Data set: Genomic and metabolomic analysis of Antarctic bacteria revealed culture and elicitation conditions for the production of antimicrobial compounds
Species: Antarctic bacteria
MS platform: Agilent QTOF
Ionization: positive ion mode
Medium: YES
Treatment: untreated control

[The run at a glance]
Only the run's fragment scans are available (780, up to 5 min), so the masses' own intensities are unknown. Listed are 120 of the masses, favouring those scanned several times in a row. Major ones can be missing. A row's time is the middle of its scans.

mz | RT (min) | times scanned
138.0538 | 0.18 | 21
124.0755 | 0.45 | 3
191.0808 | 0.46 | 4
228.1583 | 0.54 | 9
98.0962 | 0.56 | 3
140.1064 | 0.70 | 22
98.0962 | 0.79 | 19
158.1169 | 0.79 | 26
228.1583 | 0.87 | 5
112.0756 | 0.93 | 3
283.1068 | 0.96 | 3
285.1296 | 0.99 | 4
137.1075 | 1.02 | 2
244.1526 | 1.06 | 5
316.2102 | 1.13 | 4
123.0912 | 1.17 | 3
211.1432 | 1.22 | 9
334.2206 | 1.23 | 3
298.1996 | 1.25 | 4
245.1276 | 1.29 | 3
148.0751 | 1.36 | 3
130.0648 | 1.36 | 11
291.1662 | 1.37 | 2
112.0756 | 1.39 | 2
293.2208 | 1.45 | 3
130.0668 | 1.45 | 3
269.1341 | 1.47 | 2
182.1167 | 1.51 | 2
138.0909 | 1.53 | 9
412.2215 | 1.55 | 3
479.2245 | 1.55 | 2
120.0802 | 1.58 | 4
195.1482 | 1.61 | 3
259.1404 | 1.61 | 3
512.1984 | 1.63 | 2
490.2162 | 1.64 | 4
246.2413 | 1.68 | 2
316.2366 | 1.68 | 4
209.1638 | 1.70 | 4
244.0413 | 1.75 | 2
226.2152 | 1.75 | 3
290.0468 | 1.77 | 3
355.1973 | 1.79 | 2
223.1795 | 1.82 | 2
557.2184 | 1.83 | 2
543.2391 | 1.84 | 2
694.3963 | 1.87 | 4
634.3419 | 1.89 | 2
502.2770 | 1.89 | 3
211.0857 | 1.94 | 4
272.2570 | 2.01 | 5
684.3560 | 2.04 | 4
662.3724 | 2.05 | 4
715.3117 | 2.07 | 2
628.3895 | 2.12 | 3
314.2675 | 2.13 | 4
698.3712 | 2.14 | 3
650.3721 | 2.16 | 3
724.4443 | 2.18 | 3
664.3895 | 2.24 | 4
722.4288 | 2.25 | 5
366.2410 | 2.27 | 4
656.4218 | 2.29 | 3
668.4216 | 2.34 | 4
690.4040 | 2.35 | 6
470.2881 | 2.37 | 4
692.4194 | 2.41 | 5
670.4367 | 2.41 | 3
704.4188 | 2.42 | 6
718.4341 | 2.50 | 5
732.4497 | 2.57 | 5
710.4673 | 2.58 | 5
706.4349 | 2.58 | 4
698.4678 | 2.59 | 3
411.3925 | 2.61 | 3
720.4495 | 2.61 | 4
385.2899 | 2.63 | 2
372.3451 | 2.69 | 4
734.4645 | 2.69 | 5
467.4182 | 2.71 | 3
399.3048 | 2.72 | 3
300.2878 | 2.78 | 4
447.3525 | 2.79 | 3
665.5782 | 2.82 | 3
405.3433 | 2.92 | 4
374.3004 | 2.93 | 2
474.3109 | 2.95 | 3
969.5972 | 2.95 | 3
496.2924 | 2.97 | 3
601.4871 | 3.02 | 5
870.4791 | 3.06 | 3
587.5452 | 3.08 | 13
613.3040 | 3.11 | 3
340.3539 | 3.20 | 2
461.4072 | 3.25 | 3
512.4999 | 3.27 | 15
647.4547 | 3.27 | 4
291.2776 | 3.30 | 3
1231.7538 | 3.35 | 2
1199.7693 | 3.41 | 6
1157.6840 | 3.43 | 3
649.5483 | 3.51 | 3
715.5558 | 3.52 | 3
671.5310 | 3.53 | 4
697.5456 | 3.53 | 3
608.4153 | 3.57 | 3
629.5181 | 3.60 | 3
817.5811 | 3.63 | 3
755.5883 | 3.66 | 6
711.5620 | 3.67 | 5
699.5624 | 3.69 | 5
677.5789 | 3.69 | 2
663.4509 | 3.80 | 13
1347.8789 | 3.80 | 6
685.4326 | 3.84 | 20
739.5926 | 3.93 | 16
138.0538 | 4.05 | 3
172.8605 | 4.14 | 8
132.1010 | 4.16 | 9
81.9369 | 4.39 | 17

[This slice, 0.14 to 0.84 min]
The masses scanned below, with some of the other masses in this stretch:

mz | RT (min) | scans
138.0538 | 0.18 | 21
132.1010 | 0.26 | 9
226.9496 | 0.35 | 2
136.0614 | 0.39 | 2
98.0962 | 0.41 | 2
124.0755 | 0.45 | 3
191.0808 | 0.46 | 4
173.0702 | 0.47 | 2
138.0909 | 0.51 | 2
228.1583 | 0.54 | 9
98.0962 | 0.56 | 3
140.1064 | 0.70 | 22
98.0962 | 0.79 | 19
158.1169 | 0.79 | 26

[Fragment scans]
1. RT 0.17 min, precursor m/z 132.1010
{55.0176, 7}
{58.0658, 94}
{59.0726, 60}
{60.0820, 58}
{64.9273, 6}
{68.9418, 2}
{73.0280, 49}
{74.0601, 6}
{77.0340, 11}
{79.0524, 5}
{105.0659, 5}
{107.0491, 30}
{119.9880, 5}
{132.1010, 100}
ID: C6H14NO2+; most likely C6H13NO2 as [M+H]+. No structure assigned.
Peaks:
m/z 55.0176 C3H3O+
m/z 58.0658 C3H8N+ loss of C3H6O2
m/z 60.0820 C3H10N+ loss of C3H4O2
m/z 73.0280 C3H5O2+ loss of C3H9N
m/z 74.0601 C3H8NO+ loss of C3H6O
m/z 79.0524 C6H7+ loss of 2 H2O + NH3
m/z 132.1010 C6H14NO2+ precursor
Candidates for C6H13NO2 [M+H]+, with the chance of each:
56% Beta-alanine betaine, C[N+](C)(C)CCC(=O)[O-]
44% something else

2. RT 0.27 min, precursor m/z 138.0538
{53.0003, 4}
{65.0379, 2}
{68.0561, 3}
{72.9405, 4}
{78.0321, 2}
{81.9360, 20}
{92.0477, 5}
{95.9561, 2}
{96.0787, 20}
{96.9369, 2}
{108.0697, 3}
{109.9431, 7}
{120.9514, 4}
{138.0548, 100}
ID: Best ion formula, uncertain: C7H8NO2+.

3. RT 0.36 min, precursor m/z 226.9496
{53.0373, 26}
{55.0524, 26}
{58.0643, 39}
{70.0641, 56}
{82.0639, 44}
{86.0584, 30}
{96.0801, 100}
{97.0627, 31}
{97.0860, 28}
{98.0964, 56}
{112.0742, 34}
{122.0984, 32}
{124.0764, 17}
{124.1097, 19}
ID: Likely salt cluster ion. A better scan would help confirm this.

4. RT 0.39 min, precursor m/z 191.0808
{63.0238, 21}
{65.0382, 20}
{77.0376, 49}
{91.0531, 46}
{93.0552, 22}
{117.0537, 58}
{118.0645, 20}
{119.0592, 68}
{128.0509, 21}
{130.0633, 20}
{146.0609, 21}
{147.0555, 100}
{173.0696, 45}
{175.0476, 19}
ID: C10H11N2O2+; most likely C10H10N2O2 as [M+H]+. No structure assigned.
Peaks:
m/z 63.0238 C5H3+
m/z 65.0382 C5H5+
m/z 77.0376 C6H5+
m/z 91.0531 C7H7+
m/z 118.0645 C8H8N+ loss of C2H3NO2
m/z 119.0592 C7H7N2+ loss of C3H4O2
m/z 130.0633 C9H8N+ loss of CH3NO2
m/z 146.0609 C9H8NO+ loss of CH3NO
m/z 147.0555 C8H7N2O+ loss of C2H4O
m/z 173.0696 C10H9N2O+ loss of H2O
Candidates for C10H10N2O2 [M+H]+, with the chance of each:
30% 1-[4-(1,2,4-oxadiazol-3-yl)phenyl]ethanol, CC(O)c1ccc(-c2ncon2)cc1
5% 2-[(1S)-1-hydroxyethyl]-1H-quinazolin-4-one, CC(O)c1nc(O)c2ccccc2n1
65% something else

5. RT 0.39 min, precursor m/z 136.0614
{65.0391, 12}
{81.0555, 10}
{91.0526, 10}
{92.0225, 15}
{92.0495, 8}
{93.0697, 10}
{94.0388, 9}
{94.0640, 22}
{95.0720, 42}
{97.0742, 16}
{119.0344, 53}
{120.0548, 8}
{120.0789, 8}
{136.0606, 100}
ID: The ion is C5H6N5+.

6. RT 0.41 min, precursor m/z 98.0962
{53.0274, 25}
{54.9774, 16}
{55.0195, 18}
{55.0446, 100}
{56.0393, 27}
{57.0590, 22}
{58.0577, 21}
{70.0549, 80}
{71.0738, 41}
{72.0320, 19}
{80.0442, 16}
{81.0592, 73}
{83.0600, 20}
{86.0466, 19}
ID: The ion is C6H12N+. A better scan would help confirm this.

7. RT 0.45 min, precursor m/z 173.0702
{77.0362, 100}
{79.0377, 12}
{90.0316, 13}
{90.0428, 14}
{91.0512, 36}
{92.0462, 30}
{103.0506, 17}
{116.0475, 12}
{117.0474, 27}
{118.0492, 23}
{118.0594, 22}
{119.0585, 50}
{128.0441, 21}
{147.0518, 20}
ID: Comes out with scan 4, and the two masses fit one molecule, C10H10N2O2, as [M+H]+ there and [M+H-H2O]+ here. That would make the ion C10H9N2O+.

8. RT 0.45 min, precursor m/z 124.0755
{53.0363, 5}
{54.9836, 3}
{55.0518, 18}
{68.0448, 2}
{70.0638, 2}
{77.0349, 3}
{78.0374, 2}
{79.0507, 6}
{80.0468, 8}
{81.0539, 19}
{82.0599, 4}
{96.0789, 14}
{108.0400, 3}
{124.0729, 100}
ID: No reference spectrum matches. No formula scored well. By mass alone: 70.0638 C4H8N+.

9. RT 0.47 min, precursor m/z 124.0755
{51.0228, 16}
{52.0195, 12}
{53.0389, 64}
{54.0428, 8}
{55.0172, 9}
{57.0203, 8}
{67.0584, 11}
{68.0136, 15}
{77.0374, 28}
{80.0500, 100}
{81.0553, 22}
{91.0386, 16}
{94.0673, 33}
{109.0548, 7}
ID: C7H10NO+; most likely C7H9NO as [M+H]+. No structure assigned.
Peaks:
m/z 51.0228 C4H3+ loss of C3H7NO
m/z 52.0195 C3H2N+ loss of C4H8O
m/z 53.0389 C4H5+ loss of C3H5NO
m/z 55.0172 C3H3O+ loss of C4H7N
m/z 68.0136 C3H2NO+ loss of C4H8
m/z 77.0374 C6H5+ loss of CH5NO
m/z 80.0500 C5H6N+ loss of C2H4O
Candidates for C7H9NO [M+H]+, with the chance of each:
18% 3,5-dimethyl-3H-pyridin-4-one, CC1=CN=CC(C)C1=O
13% 2,3-dimethyl-3H-pyridin-4-one, CC1=NC=CC(=O)C1C
12% 2,4-dimethyl-2H-pyridin-3-one, CC1=CC=NC(C)C1=O
57% something else

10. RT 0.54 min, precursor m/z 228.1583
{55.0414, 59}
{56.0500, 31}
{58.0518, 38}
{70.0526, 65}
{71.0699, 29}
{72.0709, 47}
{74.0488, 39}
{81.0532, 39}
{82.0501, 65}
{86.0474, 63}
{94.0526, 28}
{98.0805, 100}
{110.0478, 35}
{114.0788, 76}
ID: Best ion formula, uncertain: C12H22NO3+. A better scan would help confirm this. Some main peaks are unassigned, so the spectrum may be mixed.

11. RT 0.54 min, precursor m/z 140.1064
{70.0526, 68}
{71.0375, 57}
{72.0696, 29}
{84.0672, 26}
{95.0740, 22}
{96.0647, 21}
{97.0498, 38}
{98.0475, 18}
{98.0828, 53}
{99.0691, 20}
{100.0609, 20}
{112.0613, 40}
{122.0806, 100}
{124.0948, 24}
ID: Best ion formula, uncertain: C8H14NO+.

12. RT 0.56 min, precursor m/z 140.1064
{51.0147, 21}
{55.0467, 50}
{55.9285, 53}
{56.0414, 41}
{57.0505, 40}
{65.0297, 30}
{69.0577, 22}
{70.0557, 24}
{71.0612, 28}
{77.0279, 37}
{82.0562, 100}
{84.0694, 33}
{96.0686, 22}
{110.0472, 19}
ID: Best ion formula, uncertain: C8H14NO+. A better scan would help confirm this. Some main peaks are unassigned, so the spectrum may be mixed.

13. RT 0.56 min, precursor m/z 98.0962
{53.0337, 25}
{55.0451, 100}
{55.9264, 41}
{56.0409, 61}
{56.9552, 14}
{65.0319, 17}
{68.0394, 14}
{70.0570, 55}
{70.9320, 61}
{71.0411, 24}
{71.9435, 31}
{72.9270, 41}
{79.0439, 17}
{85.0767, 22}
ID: The ion is C6H12N+. A better scan would help confirm this. Some main peaks are unassigned, so the spectrum may be mixed.

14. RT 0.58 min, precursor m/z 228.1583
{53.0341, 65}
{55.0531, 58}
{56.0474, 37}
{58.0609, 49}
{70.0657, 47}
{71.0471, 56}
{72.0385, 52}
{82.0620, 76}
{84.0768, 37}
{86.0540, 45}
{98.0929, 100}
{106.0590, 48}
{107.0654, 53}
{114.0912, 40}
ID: Best ion formula, uncertain: C12H22NO3+. Some main peaks are unassigned, so the spectrum may be mixed.

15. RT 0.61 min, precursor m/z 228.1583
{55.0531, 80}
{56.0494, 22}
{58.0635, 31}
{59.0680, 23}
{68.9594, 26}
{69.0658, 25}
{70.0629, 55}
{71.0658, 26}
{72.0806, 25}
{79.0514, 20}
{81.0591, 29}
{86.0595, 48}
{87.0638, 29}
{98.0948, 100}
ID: C12H22NO3+; most likely C12H21NO3 as [M+H]+. No structure assigned.

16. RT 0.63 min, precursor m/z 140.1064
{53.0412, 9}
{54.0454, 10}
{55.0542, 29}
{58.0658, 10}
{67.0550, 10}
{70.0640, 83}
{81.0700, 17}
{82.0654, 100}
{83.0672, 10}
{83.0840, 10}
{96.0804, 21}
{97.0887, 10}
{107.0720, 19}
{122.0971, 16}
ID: The ion is C8H14NO+.
Peaks:
m/z 55.0542 C4H7+ loss of C4H7NO
m/z 58.0658 C3H8N+ loss of C5H6O
m/z 67.0550 C5H7+ loss of C3H7NO
m/z 70.0640 C4H8N+ loss of C4H6O
m/z 81.0700 C6H9+ loss of C2H5NO
m/z 82.0654 C5H8N+ loss of C3H6O
m/z 83.0840 C6H11+ loss of C2H3NO
m/z 96.0804 C6H10N+ loss of C2H4O
m/z 122.0971 C8H12N+ loss of H2O

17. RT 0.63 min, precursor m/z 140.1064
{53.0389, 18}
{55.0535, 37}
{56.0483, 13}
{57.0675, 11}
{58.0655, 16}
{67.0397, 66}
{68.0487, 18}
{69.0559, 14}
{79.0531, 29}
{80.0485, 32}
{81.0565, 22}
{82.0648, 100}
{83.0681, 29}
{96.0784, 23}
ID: C8H14NO+; most likely C8H13NO as [M+H]+. No structure assigned.
Peaks:
m/z 53.0389 C4H5+ loss of C4H9NO
m/z 55.0535 C4H7+ loss of C4H7NO
m/z 56.0483 C3H6N+ loss of C5H8O
m/z 58.0655 C3H8N+ loss of C5H6O
m/z 68.0487 C4H6N+ loss of C4H8O
m/z 79.0531 C6H7+ loss of C2H7NO
m/z 80.0485 C5H6N+ loss of C3H8O
m/z 82.0648 C5H8N+ loss of C3H6O

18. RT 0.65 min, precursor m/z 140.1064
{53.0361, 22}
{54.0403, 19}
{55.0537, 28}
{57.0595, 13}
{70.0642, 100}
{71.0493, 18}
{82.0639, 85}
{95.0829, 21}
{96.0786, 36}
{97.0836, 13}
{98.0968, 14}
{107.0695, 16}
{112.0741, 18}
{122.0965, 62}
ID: The ion is C8H14NO+.
Peaks:
m/z 55.0537 C4H7+ loss of C4H7NO
m/z 70.0642 C4H8N+ loss of C4H6O
m/z 71.0493 C4H7O+ loss of C4H7N
m/z 82.0639 C5H8N+ loss of C3H6O
m/z 98.0968 C6H12N+ loss of C2H2O
m/z 112.0741 C6H10NO+ loss of C2H4
m/z 122.0965 C8H12N+ loss of H2O

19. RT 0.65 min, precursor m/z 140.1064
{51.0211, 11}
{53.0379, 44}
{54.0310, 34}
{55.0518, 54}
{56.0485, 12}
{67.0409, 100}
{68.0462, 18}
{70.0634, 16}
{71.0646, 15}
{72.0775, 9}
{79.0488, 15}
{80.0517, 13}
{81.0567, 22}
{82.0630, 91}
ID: The ion is C8H14NO+. A better scan would help confirm this. Some main peaks are unassigned, so the spectrum may be mixed.

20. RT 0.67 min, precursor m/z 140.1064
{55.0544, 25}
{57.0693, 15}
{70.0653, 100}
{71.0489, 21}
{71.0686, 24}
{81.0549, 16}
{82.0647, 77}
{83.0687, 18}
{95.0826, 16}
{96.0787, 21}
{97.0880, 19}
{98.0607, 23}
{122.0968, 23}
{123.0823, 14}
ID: The ion is C8H14NO+.
Peaks:
m/z 55.0544 C4H7+ loss of C4H7NO
m/z 57.0693 C4H9+ loss of C4H5NO
m/z 70.0653 C4H8N+ loss of C4H6O
m/z 71.0489 C4H7O+ loss of C4H7N
m/z 82.0647 C5H8N+ loss of C3H6O
m/z 98.0607 C5H8NO+ loss of C3H6
m/z 122.0968 C8H12N+ loss of H2O

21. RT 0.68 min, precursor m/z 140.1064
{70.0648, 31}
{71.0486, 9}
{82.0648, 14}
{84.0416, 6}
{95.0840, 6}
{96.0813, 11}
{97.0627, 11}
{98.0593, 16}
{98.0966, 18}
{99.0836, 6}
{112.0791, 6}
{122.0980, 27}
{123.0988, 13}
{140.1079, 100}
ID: The ion is C8H14NO+.
Peaks:
m/z 70.0648 C4H8N+ loss of C4H6O
m/z 71.0486 C4H7O+ loss of C4H7N
m/z 82.0648 C5H8N+ loss of C3H6O
m/z 95.0840 C7H11+ loss of CH3NO
m/z 96.0813 C6H10N+ loss of C2H4O
m/z 98.0593 C5H8NO+ loss of C3H6
m/z 98.0966 C6H12N+ loss of C2H2O
m/z 140.1079 C8H14NO+ precursor

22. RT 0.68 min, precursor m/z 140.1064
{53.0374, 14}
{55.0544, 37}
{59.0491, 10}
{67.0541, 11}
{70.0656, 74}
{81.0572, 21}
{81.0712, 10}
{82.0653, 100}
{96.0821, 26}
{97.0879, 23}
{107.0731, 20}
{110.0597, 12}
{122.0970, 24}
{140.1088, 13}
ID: The ion is C8H14NO+.
Peaks:
m/z 53.0374 C4H5+ loss of C4H9NO
m/z 55.0544 C4H7+ loss of C4H7NO
m/z 59.0491 C3H7O+ loss of C5H7N
m/z 67.0541 C5H7+ loss of C3H7NO
m/z 70.0656 C4H8N+ loss of C4H6O
m/z 81.0712 C6H9+ loss of C2H5NO
m/z 82.0653 C5H8N+ loss of C3H6O
m/z 96.0821 C6H10N+ loss of C2H4O
m/z 110.0597 C6H8NO+ loss of C2H6
m/z 122.0970 C8H12N+ loss of H2O

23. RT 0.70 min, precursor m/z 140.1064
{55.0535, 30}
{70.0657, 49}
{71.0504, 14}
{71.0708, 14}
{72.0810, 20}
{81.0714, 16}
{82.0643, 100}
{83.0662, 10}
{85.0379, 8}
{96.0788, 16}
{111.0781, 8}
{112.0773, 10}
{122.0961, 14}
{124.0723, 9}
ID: The ion is C8H14NO+.
Peaks:
m/z 55.0535 C4H7+ loss of C4H7NO
m/z 70.0657 C4H8N+ loss of C4H6O
m/z 71.0504 C4H7O+ loss of C4H7N
m/z 72.0810 C4H10N+ loss of C4H4O
m/z 82.0643 C5H8N+ loss of C3H6O
m/z 122.0961 C8H12N+ loss of H2O

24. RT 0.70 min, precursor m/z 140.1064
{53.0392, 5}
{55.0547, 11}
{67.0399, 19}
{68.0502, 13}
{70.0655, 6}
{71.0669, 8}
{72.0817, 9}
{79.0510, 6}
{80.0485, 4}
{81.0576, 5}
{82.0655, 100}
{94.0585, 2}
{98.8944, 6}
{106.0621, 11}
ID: C8H14NO+; most likely C8H13NO as [M+H]+. No structure assigned.
Peaks:
m/z 53.0392 C4H5+ loss of C4H9NO
m/z 55.0547 C4H7+ loss of C4H7NO
m/z 68.0502 C4H6N+ loss of C4H8O
m/z 70.0655 C4H8N+ loss of C4H6O
m/z 72.0817 C4H10N+ loss of C4H4O
m/z 82.0655 C5H8N+ loss of C3H6O

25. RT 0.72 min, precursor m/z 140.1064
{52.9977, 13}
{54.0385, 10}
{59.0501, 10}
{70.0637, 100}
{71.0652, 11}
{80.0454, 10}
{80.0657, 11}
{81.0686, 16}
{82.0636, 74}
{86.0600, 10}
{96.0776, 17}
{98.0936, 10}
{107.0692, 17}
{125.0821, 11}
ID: The ion is C8H14NO+. A better scan would help confirm this.
Peaks:
m/z 59.0501 C3H7O+ loss of C5H7N
m/z 70.0637 C4H8N+ loss of C4H6O
m/z 81.0686 C6H9+ loss of C2H5NO
m/z 82.0636 C5H8N+ loss of C3H6O
m/z 86.0600 C4H8NO+ loss of C4H6

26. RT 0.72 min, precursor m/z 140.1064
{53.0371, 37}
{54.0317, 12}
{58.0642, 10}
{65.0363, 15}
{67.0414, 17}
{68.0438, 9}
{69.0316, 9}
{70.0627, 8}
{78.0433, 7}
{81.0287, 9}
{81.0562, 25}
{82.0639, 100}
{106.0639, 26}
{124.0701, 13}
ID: C8H14NO+; most likely C8H13NO as [M+H]+. No structure assigned. A better scan would help confirm this.
Peaks:
m/z 53.0371 C4H5+ loss of C4H9NO
m/z 58.0642 C3H8N+ loss of C5H6O
m/z 82.0639 C5H8N+ loss of C3H6O
m/z 106.0639 C7H8N+

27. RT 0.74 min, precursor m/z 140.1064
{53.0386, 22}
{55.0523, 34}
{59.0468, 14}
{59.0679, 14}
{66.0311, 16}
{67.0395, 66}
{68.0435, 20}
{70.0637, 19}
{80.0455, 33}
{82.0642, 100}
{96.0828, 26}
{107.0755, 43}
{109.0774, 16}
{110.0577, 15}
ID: The ion is C8H14NO+. Some main peaks are unassigned, so the spectrum may be mixed.

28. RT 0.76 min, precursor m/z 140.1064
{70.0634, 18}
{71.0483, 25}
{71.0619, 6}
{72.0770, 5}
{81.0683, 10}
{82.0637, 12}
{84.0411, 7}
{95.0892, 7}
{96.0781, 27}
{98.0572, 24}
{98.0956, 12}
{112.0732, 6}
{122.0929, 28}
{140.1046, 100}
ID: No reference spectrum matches. No formula scored well. Neutral losses: C2H2O to 98.0956. By mass alone: 98.0956 C6H12N+, 70.0634 C4H8N+.

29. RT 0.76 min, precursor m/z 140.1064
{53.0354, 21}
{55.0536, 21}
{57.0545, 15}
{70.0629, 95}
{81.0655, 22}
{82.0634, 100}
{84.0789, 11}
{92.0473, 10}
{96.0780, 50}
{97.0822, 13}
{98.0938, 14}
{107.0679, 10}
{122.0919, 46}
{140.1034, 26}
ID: The ion is C8H14NO+. A better scan would help confirm this. Some main peaks are unassigned, so the spectrum may be mixed.

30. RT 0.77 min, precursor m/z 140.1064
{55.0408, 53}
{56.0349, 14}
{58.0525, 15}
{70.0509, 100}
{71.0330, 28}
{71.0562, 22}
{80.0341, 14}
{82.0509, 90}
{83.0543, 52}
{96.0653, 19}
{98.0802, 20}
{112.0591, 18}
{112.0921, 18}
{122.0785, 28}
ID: Best ion formula, uncertain: C8H14NO+. Some main peaks are unassigned, so the spectrum may be mixed.

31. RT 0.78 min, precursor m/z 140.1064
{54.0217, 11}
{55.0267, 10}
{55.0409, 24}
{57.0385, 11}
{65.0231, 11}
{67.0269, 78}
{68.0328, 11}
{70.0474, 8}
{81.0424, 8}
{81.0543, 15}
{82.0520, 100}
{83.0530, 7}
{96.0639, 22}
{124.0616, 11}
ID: The ion is C8H14NO+. A better scan would help confirm this. Some main peaks are unassigned, so the spectrum may be mixed.

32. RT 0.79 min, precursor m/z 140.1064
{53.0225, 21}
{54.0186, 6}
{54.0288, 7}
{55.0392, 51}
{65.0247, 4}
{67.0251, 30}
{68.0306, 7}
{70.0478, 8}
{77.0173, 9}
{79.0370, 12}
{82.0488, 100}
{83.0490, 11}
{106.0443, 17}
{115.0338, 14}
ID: Best ion formula, uncertain: C8H14NO+. Some main peaks are unassigned, so the spectrum may be mixed.

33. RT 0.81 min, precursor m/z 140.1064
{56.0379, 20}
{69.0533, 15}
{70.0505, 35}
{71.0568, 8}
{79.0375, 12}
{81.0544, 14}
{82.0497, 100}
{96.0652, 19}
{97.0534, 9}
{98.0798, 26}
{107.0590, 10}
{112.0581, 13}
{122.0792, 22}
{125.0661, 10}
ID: Best ion formula, uncertain: C8H14NO+. Some main peaks are unassigned, so the spectrum may be mixed.

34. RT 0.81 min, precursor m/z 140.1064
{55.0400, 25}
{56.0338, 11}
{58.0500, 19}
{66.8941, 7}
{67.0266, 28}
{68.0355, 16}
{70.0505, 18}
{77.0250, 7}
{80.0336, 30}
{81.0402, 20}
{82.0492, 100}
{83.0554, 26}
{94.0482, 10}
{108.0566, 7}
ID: The ion is C8H14NO+. A better scan would help confirm this. Some main peaks are unassigned, so the spectrum may be mixed.

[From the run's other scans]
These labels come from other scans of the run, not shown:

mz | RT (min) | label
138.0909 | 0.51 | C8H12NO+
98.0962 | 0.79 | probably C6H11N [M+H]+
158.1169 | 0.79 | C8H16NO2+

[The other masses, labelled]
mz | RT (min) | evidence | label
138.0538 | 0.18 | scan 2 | tentatively C7H8NO2+
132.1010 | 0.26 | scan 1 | probably C6H13NO2 [M+H]+
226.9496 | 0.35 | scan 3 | probably a salt cluster ion
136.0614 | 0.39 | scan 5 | probably C5H6N5+
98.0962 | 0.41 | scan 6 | probably C6H12N+
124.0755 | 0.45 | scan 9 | probably C7H9NO [M+H]+
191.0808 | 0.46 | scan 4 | probably C10H10N2O2 [M+H]+
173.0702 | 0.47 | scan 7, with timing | probably [M+H-H2O]+ of the molecule that gives 191.0808 (C10H10N2O2)
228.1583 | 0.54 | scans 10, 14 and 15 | probably C12H21NO3 [M+H]+
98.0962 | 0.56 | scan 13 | probably C6H12N+ (the spectrum may be mixed)
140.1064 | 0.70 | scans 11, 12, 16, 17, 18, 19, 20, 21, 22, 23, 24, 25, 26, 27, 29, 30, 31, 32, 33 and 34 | probably C8H13NO [M+H]+

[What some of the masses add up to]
- At 0.46 min, 2 masses probably come from one molecule, C10H10N2O2: 191.0808 [M+H]+ and 173.0702 [M+H-H2O]+.